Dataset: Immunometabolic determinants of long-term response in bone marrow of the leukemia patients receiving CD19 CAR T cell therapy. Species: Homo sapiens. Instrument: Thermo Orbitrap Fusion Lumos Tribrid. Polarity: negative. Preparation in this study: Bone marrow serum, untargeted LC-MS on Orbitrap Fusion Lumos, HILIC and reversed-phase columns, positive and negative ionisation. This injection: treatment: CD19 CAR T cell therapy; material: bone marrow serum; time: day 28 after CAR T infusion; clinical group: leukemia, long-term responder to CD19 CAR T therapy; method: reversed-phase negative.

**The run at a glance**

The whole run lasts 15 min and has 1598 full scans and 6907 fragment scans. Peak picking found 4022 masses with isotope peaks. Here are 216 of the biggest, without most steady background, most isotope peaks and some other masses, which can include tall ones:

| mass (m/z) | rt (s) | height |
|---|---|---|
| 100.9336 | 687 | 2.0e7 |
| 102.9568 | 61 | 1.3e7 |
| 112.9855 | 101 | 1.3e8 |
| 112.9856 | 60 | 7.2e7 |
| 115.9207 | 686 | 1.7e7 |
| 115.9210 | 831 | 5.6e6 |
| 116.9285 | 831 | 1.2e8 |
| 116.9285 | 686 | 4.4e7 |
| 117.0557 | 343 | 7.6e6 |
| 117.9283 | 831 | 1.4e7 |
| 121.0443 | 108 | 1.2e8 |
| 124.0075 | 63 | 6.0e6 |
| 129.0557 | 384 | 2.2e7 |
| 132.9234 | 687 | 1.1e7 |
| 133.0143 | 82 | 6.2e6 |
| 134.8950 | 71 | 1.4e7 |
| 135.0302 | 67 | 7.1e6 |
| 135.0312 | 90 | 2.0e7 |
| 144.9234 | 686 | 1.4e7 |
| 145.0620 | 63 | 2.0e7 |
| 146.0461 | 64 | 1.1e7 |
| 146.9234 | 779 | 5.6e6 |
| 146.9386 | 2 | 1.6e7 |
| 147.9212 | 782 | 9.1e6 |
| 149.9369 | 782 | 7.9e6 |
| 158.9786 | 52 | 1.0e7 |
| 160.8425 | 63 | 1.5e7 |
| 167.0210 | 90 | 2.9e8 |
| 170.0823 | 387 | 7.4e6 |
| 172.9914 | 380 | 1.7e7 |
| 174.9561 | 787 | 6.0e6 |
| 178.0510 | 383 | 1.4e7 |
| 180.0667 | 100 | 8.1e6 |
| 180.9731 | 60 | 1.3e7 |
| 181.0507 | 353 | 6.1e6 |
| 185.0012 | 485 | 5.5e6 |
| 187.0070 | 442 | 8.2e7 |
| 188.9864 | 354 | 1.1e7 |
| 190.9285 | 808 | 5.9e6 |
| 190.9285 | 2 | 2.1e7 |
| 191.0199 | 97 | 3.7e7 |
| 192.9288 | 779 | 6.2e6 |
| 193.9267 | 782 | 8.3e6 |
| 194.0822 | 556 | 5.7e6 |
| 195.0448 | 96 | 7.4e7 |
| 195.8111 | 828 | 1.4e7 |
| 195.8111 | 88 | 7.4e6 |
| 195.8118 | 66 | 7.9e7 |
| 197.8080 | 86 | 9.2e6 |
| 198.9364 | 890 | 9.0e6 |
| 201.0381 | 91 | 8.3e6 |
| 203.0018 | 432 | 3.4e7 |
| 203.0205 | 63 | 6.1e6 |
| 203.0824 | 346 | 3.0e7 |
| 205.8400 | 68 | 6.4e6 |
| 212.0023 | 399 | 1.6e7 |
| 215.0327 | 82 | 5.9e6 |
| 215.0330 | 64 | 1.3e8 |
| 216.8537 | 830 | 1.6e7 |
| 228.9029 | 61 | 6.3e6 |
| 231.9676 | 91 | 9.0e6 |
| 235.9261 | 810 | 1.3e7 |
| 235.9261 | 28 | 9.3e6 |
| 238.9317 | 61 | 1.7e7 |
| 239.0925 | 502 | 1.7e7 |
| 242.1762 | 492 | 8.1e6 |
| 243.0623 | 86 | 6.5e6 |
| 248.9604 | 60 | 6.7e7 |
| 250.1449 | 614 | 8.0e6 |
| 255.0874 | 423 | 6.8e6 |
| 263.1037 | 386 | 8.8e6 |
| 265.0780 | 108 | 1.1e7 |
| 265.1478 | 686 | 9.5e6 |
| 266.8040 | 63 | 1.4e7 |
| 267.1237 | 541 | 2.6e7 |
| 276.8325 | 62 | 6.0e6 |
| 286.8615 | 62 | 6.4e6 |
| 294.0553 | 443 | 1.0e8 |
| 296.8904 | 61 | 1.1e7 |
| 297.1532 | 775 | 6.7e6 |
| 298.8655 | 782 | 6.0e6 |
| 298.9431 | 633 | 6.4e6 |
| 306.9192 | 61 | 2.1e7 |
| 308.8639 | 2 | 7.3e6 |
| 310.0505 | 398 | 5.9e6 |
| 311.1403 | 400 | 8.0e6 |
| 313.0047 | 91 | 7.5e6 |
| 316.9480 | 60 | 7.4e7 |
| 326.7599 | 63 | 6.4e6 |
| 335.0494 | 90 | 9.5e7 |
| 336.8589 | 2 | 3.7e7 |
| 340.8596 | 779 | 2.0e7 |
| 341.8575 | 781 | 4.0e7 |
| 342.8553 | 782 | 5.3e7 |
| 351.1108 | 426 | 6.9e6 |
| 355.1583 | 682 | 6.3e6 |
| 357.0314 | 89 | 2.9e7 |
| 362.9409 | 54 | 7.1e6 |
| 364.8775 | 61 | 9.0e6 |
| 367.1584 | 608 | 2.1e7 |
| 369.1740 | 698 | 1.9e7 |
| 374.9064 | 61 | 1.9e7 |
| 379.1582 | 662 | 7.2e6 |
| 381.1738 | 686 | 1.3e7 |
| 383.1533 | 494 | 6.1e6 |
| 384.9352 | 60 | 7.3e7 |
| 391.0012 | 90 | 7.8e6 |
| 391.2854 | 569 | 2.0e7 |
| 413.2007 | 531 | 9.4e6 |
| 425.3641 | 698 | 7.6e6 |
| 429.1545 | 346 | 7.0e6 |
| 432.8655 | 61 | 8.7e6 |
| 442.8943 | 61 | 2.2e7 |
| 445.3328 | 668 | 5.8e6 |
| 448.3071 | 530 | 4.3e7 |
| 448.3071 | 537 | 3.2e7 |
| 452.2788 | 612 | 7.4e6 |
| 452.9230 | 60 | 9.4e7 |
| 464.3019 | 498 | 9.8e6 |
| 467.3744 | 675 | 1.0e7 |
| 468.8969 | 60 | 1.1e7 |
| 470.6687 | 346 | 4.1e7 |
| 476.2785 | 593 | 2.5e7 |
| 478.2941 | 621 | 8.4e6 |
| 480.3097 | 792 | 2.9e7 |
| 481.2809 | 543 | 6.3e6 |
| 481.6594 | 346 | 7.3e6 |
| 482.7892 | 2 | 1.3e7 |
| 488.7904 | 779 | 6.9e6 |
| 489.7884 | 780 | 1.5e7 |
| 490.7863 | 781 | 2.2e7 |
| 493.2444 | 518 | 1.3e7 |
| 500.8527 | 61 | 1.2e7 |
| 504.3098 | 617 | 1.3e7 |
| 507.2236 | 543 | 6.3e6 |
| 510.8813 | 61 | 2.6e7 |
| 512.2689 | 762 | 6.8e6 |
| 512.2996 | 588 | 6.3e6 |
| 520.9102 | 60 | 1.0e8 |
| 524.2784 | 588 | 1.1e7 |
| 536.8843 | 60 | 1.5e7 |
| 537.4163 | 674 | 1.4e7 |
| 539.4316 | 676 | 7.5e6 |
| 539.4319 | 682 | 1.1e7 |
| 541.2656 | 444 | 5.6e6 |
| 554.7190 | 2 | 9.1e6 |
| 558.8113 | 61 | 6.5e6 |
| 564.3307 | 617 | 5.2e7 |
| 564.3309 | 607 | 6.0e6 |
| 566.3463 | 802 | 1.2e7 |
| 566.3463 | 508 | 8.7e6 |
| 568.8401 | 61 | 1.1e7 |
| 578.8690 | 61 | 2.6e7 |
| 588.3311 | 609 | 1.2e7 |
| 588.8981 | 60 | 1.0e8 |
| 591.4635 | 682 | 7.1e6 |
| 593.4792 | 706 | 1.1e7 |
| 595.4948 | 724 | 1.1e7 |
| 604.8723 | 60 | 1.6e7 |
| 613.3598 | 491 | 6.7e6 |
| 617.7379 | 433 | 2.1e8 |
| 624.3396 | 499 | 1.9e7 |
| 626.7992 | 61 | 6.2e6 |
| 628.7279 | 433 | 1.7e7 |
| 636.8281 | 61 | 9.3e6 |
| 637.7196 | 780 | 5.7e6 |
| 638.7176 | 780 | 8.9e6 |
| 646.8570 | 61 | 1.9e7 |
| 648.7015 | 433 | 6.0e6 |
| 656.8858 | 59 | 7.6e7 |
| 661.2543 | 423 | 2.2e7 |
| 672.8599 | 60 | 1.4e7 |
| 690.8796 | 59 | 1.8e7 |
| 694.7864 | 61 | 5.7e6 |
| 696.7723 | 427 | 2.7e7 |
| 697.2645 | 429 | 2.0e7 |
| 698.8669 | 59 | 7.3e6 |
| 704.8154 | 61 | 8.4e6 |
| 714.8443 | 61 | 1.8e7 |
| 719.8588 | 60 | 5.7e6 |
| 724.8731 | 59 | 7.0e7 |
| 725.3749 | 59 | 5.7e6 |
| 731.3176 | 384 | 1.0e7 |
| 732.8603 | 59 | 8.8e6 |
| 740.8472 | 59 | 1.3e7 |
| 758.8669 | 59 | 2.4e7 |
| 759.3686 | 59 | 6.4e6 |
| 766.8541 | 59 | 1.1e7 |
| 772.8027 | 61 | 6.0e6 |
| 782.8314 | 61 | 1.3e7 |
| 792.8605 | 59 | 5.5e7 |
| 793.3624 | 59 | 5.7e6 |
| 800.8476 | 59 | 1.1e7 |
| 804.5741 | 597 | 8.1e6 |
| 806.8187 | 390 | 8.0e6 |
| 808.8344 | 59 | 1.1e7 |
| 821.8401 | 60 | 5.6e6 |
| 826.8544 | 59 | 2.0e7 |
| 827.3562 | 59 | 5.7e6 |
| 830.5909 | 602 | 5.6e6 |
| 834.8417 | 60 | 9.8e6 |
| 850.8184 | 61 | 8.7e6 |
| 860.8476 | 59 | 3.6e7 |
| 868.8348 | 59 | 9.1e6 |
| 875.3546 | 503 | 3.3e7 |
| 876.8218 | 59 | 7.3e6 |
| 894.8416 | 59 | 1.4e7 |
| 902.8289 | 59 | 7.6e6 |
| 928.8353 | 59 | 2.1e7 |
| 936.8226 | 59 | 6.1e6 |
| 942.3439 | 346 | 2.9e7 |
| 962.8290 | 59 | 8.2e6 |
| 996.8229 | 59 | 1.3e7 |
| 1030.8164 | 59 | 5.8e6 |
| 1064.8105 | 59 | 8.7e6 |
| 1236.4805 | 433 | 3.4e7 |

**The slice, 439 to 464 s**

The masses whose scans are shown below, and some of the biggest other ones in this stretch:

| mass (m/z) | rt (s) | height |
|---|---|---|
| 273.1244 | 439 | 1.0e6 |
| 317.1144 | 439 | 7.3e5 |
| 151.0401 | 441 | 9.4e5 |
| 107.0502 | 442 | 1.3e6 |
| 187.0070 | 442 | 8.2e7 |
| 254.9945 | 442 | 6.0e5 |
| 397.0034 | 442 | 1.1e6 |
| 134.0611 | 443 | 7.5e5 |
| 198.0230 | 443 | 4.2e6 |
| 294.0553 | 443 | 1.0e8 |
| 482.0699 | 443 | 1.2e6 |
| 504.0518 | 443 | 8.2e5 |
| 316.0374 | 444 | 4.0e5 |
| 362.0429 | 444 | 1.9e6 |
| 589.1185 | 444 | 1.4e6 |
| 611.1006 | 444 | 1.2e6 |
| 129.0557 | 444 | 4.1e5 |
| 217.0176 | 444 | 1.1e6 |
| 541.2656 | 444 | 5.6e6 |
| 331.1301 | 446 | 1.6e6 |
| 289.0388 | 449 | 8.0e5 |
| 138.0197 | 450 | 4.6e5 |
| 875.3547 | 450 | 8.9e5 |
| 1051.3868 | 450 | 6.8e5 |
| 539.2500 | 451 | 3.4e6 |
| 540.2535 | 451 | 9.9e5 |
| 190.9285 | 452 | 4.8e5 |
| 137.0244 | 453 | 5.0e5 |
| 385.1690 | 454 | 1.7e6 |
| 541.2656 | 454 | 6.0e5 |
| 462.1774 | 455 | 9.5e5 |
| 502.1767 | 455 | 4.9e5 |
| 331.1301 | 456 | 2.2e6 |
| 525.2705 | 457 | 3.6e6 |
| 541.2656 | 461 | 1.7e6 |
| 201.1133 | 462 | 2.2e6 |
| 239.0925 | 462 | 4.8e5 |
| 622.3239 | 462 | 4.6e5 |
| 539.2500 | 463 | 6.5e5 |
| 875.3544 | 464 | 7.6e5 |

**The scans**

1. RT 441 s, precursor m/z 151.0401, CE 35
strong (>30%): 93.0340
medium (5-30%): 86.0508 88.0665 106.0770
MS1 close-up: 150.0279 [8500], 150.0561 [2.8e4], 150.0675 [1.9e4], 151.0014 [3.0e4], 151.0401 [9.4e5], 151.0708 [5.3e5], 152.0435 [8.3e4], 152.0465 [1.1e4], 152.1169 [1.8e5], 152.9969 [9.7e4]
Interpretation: [M-H]- of C8H8O3; best candidate, uncertain: Phenoxyacetic acid, O=C(O)COc1ccccc1. Confidence 0.66.
Annotated peaks:
m/z 93.0340 C6H5O- loss of C2H2O2
Candidates for C8H8O3 [M-H]-, with the chance of each:
Phenoxyacetic acid, O=C(O)COc1ccccc1: 66%
2,4'-dihydroxyacetophenone, O=C(CO)c1ccc(O)cc1: 4%
other: 30%

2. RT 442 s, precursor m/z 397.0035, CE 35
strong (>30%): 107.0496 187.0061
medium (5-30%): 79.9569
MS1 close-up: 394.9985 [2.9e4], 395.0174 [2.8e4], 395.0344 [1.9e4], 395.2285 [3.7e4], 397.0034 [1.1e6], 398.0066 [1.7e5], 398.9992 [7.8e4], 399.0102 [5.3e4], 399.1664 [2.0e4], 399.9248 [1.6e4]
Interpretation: The ion is C14H14NaO8S2-. This ion alone may not settle the call. Confidence 0.97.
Annotated peaks:
m/z 107.0496 C7H7O-
m/z 187.0061 C7H7O4S-

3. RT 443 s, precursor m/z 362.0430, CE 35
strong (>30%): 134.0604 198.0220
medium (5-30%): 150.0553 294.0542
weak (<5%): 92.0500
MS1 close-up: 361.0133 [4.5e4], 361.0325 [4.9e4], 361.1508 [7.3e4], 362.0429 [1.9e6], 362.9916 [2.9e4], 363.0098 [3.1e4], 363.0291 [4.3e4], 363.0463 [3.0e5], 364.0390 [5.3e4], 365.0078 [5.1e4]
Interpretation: The ion is C13H13N3NaO6S-. Confidence 0.98. Class: Benzene and substituted derivatives. This ion alone may not settle the call.
Annotated peaks:
m/z 92.0500 C6H6N-
m/z 134.0604 C8H8NO-
m/z 150.0553 C8H8NO2-
m/z 198.0220 C8H8NO3S-
m/z 294.0542 C12H12N3O4S- loss of CHNaO2

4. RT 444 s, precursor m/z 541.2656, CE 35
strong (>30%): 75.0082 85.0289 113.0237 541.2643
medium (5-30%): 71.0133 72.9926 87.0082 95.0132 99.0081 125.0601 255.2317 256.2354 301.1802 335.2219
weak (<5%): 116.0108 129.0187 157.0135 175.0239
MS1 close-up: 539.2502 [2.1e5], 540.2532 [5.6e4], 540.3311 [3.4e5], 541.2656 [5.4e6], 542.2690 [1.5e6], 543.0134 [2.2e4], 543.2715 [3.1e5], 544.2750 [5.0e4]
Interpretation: Best ion formula, uncertain: C27H41O11-. Confidence 0.69.
Annotated peaks:
m/z 71.0133 C3H3O2-
m/z 72.9926 C2HO3-
m/z 75.0082 C2H3O3-
m/z 85.0289 C4H5O2-
m/z 87.0082 C3H3O3-
m/z 95.0132 C5H3O2-
m/z 99.0081 C4H3O3-
m/z 113.0237 C5H5O3-
m/z 125.0601 C7H9O2-
m/z 129.0187 C5H5O4-
m/z 157.0135 C6H5O5-
m/z 175.0239 C6H7O6-
m/z 255.2317 C16H31O2-
m/z 301.1802 C19H25O3-
m/z 335.2219 C20H31O4-
m/z 541.2643 C27H41O11- (precursor)
Candidates for C27H42O11 [M-H]-, with the chance of each:
CC12CCC(O)CC1CCC1C2C(O)CC2(C)C1CCC2(O)C(=O)COC1OC(C(=O)O)C(O)C(O)C1O: 34%
Cortolone-3-glucuronide, CC12CC(OC3OC(C(=O)O)C(O)C(O)C3O)CCC1CCC1C2C(=O)CC2(C)C1CCC2(O)C(O)CO: 20%
CC12CCC(OC3OC(C(=O)O)C(O)C(O)C3O)CC1CCC1C2C(O)CC2(C)C1CCC2(O)C(=O)CO: 5%
other: 41%

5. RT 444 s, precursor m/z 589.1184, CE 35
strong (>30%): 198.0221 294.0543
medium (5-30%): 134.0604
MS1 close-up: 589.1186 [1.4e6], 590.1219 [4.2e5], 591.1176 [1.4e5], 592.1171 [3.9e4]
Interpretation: The ion is C24H25N6O8S2-. Confidence 0.98.
Annotated peaks:
m/z 134.0604 C8H8NO-
m/z 198.0221 C8H8NO3S-

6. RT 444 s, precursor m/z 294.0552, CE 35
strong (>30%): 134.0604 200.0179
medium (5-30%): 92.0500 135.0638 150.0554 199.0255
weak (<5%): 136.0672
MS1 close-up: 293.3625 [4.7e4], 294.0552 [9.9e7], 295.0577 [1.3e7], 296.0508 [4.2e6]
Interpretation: Acetyl-sulfamethoxazole, CC(=O)Nc1ccc(S(=O)(=O)Nc2cc(C)on2)cc1 or a close isomer (C12H13N3O4S, [M-H]-). Confidence 1.00. Class: Benzene and substituted derivatives.
Annotated peaks:
m/z 92.0500 C6H6N-
m/z 134.0604 C8H8NO-
m/z 150.0554 C8H8NO2-
Candidates for C12H13N3O4S [M-H]-, with the chance of each:
Acetyl-sulfamethoxazole, CC(=O)Nc1ccc(S(=O)(=O)Nc2cc(C)on2)cc1: 49%
other: 51%

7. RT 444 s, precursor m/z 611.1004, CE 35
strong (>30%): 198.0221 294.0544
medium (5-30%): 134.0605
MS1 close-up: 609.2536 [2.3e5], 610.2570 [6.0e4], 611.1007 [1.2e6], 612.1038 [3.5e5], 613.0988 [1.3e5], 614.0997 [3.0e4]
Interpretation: Appears at about the same time as scan 6, and together they fit one molecule, C12H13N3O4S, as [M-H]- there and [2M+Na-2H]- here. So this ion is probably C24H24N6NaO8S2-.
Annotated peaks:
m/z 134.0605 C8H8NO-
m/z 198.0221 C8H8NO3S-

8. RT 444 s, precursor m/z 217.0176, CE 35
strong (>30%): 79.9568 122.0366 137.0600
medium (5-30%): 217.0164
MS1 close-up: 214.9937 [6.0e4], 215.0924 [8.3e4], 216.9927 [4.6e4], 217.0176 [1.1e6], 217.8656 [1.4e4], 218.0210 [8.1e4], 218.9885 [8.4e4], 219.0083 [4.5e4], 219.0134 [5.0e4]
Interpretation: C8H9O5S-; most likely C8H10O5S as [M-H]-. No structure assigned. Confidence 0.84.
Annotated peaks:
m/z 122.0366 C7H6O2-•
m/z 137.0600 C8H9O2- loss of SO3
m/z 217.0164 C8H9O5S- (precursor)
Candidates for C8H10O5S [M-H]-, with the chance of each:
2-methoxy-4-methylphenol sulfate, COc1cc(C)ccc1OS(=O)(=O)O: 21%
other: 79%

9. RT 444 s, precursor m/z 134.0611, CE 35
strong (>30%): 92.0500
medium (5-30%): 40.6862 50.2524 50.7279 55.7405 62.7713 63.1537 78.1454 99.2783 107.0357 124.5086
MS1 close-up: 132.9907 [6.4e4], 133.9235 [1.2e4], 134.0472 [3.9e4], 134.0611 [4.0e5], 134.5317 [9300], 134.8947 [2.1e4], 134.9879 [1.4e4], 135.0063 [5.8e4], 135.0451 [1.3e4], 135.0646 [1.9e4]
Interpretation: Elutes with scan 6, which has this ion among its fragments, so it may be a piece formed before the scan. Going by this scan only: The ion is C8H8NO-. May be an in-source fragment. Some main peaks are unassigned, so the spectrum may be mixed.

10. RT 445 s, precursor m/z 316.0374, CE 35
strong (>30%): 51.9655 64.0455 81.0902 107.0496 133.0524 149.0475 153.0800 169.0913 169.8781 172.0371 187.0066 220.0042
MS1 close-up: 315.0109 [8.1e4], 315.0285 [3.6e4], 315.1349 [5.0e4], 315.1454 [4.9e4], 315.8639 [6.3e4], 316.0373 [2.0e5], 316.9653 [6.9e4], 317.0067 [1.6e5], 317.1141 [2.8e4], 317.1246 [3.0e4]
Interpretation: Comes out with scan 6, and the two masses fit one molecule, C12H13N3O4S, as [M-H]- there and [M+Na-2H]- here. [M+Na-2H]- of C12H13N3O4S, probably Acetyl-sulfamethoxazole, CC(=O)Nc1ccc(S(=O)(=O)Nc2cc(C)on2)cc1. Confidence 0.85. Class: Benzene and substituted derivatives. This ion alone may not settle the call.
Annotated peaks:
m/z 107.0496 C7H7O-
m/z 133.0524 C8H7NO-•
m/z 149.0475 C8H7NO2-•
m/z 172.0371 C8H7NNaO2-
m/z 187.0066 C7H7O4S-
m/z 220.0042 C8H7NNaO3S- loss of C4H4N2O

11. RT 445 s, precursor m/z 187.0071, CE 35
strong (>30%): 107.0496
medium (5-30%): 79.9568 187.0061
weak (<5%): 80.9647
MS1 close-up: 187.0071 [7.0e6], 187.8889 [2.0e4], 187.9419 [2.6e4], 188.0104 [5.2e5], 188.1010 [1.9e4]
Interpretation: C7H7O4S-; most likely C7H8O4S as [M-H]-. No structure assigned. Confidence 1.00. Class: Organic sulfuric acids and derivatives.
Annotated peaks:
m/z 80.9647 HO3S-
m/z 107.0496 C7H7O- loss of SO3
m/z 187.0061 C7H7O4S- (precursor)
Candidates for C7H8O4S [M-H]-, with the chance of each:
p-Cresol sulfate, Cc1ccc(OS(=O)(=O)O)cc1: 37%
o-cresol sulfate, Cc1ccccc1OS(=O)(=O)O: 5%
other: 58%

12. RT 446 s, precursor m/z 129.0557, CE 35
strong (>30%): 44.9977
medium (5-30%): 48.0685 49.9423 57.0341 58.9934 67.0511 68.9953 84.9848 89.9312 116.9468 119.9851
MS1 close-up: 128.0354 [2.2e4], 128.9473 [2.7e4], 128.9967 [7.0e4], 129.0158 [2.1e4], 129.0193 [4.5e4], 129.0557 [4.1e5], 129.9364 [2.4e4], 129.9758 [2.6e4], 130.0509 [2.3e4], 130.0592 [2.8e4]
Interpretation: The ion is C6H9O3-. Confidence 0.99.
Annotated peaks:
m/z 44.9977 CHO2- loss of C5H8O
m/z 57.0341 C3H5O- loss of C3H4O2

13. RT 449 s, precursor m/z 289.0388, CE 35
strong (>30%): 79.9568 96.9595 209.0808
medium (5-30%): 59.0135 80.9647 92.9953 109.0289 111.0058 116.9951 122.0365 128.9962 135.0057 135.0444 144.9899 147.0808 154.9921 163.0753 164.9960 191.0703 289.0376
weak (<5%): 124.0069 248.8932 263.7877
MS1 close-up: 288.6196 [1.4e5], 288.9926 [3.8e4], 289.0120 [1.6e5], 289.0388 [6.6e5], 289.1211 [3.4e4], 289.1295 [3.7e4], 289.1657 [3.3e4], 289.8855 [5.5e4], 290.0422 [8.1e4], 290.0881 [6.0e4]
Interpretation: C11H13O7S-; most likely C11H14O7S as [M-H]-. No structure assigned. Confidence 0.86.
Annotated peaks:
m/z 59.0135 C2H3O2-
m/z 80.9647 HO3S-
m/z 96.9595 HO4S-
m/z 109.0289 C6H5O2-
m/z 122.0365 C7H6O2-•
m/z 135.0444 C8H7O2-
m/z 147.0808 C10H11O-
m/z 163.0753 C10H11O2-
m/z 191.0703 C11H11O3- loss of H2O4S
m/z 209.0808 C11H13O4- loss of SO3
m/z 289.0376 C11H13O7S- (precursor)
Candidates for C11H14O7S [M-H]-, with the chance of each:
3,4-Dihydroxyphenylvaleric acid 4 sulfate, O=C(O)CCCCc1ccc(OS(=O)(=O)O)c(O)c1: 14%
other: 86%

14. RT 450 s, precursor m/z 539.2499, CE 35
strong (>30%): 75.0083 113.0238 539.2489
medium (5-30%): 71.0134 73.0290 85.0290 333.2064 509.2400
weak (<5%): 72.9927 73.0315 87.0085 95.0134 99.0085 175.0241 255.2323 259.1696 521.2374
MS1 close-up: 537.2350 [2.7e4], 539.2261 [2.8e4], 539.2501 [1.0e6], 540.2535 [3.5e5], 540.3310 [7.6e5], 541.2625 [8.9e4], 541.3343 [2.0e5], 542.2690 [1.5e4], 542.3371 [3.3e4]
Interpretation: C27H39O11-; most likely C27H40O11 as [M-H]-. No structure assigned. Confidence 0.97.
Annotated peaks:
m/z 71.0134 C3H3O2-
m/z 72.9927 C2HO3-
m/z 73.0290 C3H5O2-
m/z 75.0083 C2H3O3-
m/z 85.0290 C4H5O2-
m/z 87.0085 C3H3O3-
m/z 95.0134 C5H3O2-
m/z 99.0085 C4H3O3-
m/z 113.0238 C5H5O3-
m/z 175.0241 C6H7O6-
m/z 255.2323 C16H31O2-
m/z 259.1696 C17H23O2-
m/z 521.2374 C27H37O10- loss of H2O
m/z 539.2489 C27H39O11- (precursor)
Candidates for C27H40O11 [M-H]-, with the chance of each:
Tetrahydroaldosterone-3-glucuronide, CC12CCC(OC3OC(C(=O)O)C(O)C(O)C3O)CC1CCC1C2C2CC3(C(O)O2)C(C(=O)CO)CCC13: 6%
CC12CCC(OC3OC(C(=O)O)C(O)C(O)C3O)CC1CCC1C2C(=O)CC2(C)C1CCC2(O)C(=O)CO: 5%
CC12CCC(O)CC1CCC1C2C(=O)CC2(C)C1CCC2(O)C(=O)COC1OC(C(=O)O)C(O)C(O)C1O: 4%
other: 85%

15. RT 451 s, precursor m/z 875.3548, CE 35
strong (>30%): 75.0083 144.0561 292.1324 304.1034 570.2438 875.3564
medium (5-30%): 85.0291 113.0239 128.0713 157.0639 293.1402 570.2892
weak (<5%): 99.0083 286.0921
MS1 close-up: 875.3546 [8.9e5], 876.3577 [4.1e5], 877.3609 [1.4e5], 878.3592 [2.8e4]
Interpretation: Best ion formula, uncertain: C43H49F2N8O10-. Confidence 0.61.
Annotated peaks:
m/z 75.0083 C2H3O3-
m/z 85.0291 C4H5O2-
m/z 99.0083 C4H3O3-
m/z 113.0239 C5H5O3-
m/z 128.0713 C6H10NO2-
m/z 293.1402 C14H18FN4O2-
m/z 875.3564 C43H49F2N8O10- (precursor)

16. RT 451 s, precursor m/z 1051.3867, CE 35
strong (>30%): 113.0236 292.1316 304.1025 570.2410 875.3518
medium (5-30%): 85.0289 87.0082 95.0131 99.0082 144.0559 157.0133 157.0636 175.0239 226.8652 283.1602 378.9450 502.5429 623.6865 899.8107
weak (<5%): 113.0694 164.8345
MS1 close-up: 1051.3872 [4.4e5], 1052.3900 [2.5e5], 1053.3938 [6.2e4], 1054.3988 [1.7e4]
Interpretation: No confident formula. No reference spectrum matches.

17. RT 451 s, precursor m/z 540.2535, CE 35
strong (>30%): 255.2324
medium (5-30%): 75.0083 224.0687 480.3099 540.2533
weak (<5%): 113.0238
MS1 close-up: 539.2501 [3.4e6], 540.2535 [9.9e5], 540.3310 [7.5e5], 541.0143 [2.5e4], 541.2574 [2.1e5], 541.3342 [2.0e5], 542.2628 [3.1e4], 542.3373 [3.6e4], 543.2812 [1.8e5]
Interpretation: Tentatively CC12CCC(OC3OC(C(=O)O)C(O)C(O)C3O)CC1CCC1C2C(=O)CC2(C)C1CCC2(O)C(=O)CO or a related isomer (C27H40O11, [M-H]-). What was isolated is the M+1 isotope of that ion. Confidence 0.52.

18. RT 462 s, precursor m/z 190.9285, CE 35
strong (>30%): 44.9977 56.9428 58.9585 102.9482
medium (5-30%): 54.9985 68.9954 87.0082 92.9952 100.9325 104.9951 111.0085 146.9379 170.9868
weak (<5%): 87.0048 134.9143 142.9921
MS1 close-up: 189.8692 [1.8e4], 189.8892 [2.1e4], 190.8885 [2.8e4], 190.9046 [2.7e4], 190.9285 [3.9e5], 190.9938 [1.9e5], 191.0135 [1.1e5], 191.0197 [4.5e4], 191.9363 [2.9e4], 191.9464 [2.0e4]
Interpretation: Reads as inorganic or metal-containing ion. Confidence 0.80. The spectrum may be mixed.

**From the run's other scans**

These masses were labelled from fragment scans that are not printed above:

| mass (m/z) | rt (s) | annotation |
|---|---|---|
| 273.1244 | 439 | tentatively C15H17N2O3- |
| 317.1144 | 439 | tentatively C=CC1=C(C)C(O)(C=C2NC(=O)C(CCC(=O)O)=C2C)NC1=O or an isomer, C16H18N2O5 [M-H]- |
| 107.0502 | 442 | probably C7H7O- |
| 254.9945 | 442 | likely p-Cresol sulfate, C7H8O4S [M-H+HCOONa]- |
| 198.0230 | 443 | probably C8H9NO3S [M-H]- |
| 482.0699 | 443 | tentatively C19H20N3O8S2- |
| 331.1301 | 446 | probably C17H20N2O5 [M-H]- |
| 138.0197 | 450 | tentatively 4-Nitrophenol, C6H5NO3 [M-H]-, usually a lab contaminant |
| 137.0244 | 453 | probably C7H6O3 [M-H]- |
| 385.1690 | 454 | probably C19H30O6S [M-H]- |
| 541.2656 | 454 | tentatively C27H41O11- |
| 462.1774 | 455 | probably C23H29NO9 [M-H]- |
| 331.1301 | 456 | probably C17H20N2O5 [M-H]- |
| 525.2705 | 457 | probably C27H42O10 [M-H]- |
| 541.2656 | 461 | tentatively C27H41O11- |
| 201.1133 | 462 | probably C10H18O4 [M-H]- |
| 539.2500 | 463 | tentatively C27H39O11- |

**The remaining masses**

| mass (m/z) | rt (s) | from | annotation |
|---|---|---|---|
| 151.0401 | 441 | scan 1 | tentatively Phenoxyacetic acid, C8H8O3 [M-H]- |
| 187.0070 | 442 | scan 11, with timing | probably [M-H]- of the molecule that gives 254.9945 (likely p-Cresol sulfate) |
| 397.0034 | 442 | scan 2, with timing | probably [2M+Na-2H]- of the molecule that gives 254.9945 (likely p-Cresol sulfate) |
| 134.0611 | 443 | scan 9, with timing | C8H8NO-, probably an in-source fragment of the molecule that gives 294.0553 (Acetyl-sulfamethoxazole or an isomer) |
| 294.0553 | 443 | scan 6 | Acetyl-sulfamethoxazole or an isomer, C12H13N3O4S [M-H]- |
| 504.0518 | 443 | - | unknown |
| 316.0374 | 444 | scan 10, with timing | probably [M+Na-2H]- of the molecule that gives 294.0553 (Acetyl-sulfamethoxazole or an isomer) |
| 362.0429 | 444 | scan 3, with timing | probably [M-H+HCOONa]- of the molecule that gives 294.0553 (Acetyl-sulfamethoxazole or an isomer) |
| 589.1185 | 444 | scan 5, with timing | probably [2M-H]- of the molecule that gives 294.0553 (Acetyl-sulfamethoxazole or an isomer) |
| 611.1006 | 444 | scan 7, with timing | probably [2M+Na-2H]- of the molecule that gives 294.0553 (Acetyl-sulfamethoxazole or an isomer) |
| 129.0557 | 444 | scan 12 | C6H9O3- |
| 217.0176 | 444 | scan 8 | probably C8H10O5S [M-H]- |
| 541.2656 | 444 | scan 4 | tentatively C27H41O11- |
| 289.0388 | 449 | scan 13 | probably C11H14O7S [M-H]- |
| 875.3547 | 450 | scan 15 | tentatively C43H49F2N8O10- |
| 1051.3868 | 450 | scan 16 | unknown |
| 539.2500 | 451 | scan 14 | probably C27H40O11 [M-H]- |
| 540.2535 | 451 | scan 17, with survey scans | probably an isotope peak of 539.2500 |
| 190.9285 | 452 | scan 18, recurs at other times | probably an inorganic or metal-containing ion (perhaps background, or a peak's tail) |
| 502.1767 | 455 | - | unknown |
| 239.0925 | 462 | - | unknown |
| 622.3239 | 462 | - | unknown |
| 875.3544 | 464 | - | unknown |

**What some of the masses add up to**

- At 442 s, 3 masses probably come from one molecule, likely p-Cresol sulfate (C7H8O4S): 254.9945 [M-H+HCOONa]-, 187.0070 [M-H]- and 397.0034 [2M+Na-2H]-.
- At 443 s, 6 masses probably come from one molecule, Acetyl-sulfamethoxazole or an isomer (C12H13N3O4S): 294.0553 [M-H]-, 316.0374 [M+Na-2H]-, 362.0429 [M-H+HCOONa]-, 589.1185 [2M-H]-, 611.1006 [2M+Na-2H]- and 134.0611 fragment.